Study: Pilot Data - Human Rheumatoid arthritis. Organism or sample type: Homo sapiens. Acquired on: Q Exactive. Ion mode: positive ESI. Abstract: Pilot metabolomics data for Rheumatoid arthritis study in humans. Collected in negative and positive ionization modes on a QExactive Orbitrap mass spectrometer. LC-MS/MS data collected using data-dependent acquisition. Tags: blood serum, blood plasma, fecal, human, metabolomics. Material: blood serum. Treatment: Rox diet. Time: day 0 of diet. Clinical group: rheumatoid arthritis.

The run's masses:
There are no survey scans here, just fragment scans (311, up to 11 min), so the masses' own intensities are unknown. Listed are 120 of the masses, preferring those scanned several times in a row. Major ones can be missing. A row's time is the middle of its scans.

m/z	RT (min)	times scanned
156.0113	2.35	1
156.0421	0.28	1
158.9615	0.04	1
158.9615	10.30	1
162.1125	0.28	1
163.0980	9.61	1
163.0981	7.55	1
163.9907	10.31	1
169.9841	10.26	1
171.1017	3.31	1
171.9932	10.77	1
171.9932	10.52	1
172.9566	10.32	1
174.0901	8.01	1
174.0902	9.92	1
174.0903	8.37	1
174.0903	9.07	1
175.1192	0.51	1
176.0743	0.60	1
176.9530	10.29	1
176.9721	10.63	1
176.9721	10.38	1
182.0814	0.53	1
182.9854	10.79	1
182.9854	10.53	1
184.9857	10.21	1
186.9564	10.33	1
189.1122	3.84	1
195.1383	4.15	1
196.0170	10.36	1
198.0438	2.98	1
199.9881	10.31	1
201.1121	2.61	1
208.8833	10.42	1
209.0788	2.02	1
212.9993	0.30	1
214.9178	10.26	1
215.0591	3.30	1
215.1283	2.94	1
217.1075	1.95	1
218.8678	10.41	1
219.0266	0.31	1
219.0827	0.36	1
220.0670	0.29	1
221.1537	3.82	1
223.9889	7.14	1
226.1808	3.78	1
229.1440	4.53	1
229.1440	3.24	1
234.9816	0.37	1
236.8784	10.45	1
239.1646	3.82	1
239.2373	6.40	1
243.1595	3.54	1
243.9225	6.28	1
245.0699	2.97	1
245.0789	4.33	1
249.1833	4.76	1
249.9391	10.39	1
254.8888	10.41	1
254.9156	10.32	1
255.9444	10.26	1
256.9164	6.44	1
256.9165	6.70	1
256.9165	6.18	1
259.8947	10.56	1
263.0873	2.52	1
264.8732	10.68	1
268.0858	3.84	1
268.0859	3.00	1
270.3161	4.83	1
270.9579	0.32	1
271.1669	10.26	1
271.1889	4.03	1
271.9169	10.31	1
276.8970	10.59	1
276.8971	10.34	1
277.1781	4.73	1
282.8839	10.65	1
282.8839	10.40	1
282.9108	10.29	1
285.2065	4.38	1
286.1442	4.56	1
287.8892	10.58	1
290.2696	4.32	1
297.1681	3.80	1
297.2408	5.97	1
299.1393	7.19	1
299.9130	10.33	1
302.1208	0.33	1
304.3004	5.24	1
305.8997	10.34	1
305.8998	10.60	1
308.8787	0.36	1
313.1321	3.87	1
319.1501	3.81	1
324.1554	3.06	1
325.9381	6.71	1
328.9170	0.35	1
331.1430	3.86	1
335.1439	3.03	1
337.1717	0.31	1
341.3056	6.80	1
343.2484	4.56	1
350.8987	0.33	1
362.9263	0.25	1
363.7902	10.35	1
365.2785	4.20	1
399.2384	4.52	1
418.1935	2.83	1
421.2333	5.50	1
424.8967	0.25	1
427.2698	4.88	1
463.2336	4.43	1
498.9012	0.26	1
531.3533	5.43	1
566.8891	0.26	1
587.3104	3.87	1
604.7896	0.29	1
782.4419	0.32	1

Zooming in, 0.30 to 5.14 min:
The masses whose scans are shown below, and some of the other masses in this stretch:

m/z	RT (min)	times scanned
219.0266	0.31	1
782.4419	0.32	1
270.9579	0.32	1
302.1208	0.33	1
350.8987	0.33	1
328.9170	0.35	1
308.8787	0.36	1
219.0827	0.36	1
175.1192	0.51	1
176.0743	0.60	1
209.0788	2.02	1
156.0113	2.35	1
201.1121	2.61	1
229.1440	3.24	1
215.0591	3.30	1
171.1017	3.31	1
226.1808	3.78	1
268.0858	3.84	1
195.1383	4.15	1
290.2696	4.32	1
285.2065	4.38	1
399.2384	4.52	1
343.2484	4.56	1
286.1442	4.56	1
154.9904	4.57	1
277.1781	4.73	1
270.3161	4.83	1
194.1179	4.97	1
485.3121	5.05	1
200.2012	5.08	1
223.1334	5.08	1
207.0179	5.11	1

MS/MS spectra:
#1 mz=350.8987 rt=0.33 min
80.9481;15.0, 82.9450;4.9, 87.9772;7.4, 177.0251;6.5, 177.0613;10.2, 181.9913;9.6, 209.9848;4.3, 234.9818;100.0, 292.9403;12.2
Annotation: Reads as inorganic or metal-containing ion.

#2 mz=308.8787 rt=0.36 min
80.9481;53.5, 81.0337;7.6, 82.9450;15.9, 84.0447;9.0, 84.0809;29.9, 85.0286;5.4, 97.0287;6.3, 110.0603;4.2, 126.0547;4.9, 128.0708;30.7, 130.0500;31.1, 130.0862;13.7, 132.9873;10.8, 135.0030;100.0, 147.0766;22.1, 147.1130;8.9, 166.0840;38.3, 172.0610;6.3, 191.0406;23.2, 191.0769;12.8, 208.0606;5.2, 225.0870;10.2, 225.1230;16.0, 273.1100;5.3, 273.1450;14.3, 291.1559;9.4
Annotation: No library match. Formula: undetermined. Small ions: 97.0287 C5H5O2+, 85.0286 C4H5O2+, 84.0809 C5H10N+, 84.0447 C4H6NO+, 81.0337 C5H5O+. Possible markers: 84.0809 (lysine or pipecolate immonium).

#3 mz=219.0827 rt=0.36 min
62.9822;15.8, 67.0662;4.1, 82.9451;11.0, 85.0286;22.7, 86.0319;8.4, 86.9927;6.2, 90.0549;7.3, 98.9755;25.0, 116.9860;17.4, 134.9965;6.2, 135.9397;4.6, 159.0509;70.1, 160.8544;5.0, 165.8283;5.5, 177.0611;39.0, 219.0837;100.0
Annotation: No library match. Formula: undetermined.

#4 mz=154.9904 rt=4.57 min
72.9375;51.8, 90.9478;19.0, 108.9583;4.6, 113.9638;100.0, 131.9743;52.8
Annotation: Reads as inorganic or metal-containing ion.

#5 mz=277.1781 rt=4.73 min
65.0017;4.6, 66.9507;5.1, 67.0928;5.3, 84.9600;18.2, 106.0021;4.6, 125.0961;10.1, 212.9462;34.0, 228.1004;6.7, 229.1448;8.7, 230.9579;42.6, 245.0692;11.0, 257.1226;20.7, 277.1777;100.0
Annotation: Reads as inorganic or metal-containing ion. This scan alone may not settle the call.

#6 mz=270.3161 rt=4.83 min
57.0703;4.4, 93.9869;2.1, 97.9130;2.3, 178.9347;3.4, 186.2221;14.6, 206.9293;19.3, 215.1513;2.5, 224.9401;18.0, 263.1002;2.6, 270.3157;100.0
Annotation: Ion formula C18H40N+; adduct and structure open. This scan alone may not settle the call.

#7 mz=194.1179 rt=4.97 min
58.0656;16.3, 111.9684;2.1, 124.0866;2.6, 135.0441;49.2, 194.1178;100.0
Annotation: Tentatively (4-carboxyphenyl)methyl-trimethylazanium, C[N+](C)(C)Cc1ccc(C(=O)O)cc1 (C11H16NO2, [M]+).
Fragment ions:
m/z 58.0656 C3H8N+
m/z 135.0441 C8H7O2+ loss of C3H9N
m/z 194.1178 C11H16NO2+ (precursor)
Chance of each structure for C11H16NO2 [M]+:
(4-carboxyphenyl)methyl-trimethylazanium, C[N+](C)(C)Cc1ccc(C(=O)O)cc1, p=0.58
(3-carboxyphenyl)methyl-trimethylazanium, C[N+](C)(C)Cc1cccc(C(=O)O)c1, p=0.06
not listed, p=0.36

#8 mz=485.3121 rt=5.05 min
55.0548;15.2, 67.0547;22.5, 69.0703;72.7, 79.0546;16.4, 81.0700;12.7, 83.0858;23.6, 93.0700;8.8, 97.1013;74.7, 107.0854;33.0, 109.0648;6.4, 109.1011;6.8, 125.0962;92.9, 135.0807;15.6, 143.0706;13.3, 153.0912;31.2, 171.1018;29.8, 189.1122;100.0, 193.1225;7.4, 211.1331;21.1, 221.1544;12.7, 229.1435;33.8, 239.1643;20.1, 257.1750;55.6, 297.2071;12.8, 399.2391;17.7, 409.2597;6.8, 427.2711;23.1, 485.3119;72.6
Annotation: Ion formula probably C26H45O8+.
Fragment ions:
m/z 55.0548 C4H7+
m/z 67.0547 C5H7+
m/z 69.0703 C5H9+
m/z 79.0546 C6H7+
m/z 81.0700 C6H9+
m/z 83.0858 C6H11+
m/z 93.0700 C7H9+
m/z 97.1013 C7H13+
m/z 107.0854 C8H11+
m/z 109.0648 C7H9O+
m/z 109.1011 C8H13+
m/z 125.0962 C8H13O+
m/z 135.0807 C9H11O+
m/z 143.0706 C7H11O3+
m/z 153.0912 C9H13O2+
m/z 171.1018 C9H15O3+
m/z 189.1122 C9H17O4+
m/z 193.1225 C12H17O2+
m/z 211.1331 C12H19O3+
m/z 221.1544 C14H21O2+
m/z 229.1435 C12H21O4+
m/z 239.1643 C14H23O3+
m/z 257.1750 C14H25O4+
m/z 297.2071 C17H29O4+
m/z 399.2391 C21H35O7+ loss of C5H10O
m/z 409.2597 C23H37O6+ loss of C3H8O2
m/z 427.2711 C23H39O7+ loss of C3H6O
m/z 485.3119 C26H45O8+ (precursor)

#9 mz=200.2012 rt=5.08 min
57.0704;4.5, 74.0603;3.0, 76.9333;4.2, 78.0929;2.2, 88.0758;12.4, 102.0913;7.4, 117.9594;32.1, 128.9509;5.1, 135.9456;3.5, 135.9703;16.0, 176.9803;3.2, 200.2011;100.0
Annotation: Ion formula C12H26NO+; adduct and structure open.

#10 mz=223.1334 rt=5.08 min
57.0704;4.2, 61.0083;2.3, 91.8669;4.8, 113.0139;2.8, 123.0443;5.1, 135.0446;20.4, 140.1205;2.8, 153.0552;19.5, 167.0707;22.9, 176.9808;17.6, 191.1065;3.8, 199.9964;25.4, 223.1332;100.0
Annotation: Ion formula probably C13H19O3+.
Fragment ions:
m/z 57.0704 C4H9+
m/z 123.0443 C7H7O2+
m/z 135.0446 C8H7O2+ loss of C5H12O
m/z 153.0552 C8H9O3+ loss of C5H10
m/z 167.0707 C9H11O3+ loss of C4H8
m/z 191.1065 C12H15O2+ loss of CH4O
m/z 223.1332 C13H19O3+ (precursor)

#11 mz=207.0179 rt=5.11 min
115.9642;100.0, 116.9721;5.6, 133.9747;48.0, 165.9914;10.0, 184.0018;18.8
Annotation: Reads as inorganic or metal-containing ion. This scan alone may not settle the call.

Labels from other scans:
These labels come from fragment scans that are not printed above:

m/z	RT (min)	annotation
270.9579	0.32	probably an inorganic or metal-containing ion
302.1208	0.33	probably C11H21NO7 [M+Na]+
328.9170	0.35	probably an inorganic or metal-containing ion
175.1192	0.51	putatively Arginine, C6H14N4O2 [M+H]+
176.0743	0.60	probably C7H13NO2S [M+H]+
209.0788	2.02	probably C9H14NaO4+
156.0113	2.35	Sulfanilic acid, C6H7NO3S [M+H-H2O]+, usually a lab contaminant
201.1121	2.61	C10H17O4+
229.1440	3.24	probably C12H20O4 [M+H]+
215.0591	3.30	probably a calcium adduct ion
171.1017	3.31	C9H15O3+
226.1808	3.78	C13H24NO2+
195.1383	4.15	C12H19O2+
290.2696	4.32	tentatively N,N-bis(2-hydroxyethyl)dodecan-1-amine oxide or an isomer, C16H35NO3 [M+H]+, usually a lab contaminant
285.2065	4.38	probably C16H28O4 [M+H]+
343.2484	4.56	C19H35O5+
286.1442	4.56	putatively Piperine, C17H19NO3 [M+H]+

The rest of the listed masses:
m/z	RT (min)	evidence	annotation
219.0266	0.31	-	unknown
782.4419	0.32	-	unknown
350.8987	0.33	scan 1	probably an inorganic or metal-containing ion
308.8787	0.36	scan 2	unknown
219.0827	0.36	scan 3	unknown
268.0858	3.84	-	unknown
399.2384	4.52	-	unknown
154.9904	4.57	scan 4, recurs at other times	probably an inorganic or metal-containing ion (perhaps background, or a peak's tail)
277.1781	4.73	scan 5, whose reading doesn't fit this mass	unknown
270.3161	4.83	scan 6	probably C18H40N+
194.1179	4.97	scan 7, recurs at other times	tentatively (4-carboxyphenyl)methyl-trimethylazanium, C11H16NO2 [M]+, usually a lab contaminant (perhaps background, or a peak's tail)
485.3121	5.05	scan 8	tentatively C26H45O8+
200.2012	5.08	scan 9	probably C12H26NO+
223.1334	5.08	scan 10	tentatively C13H19O3+
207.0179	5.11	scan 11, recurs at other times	probably an inorganic or metal-containing ion (perhaps background, or a peak's tail)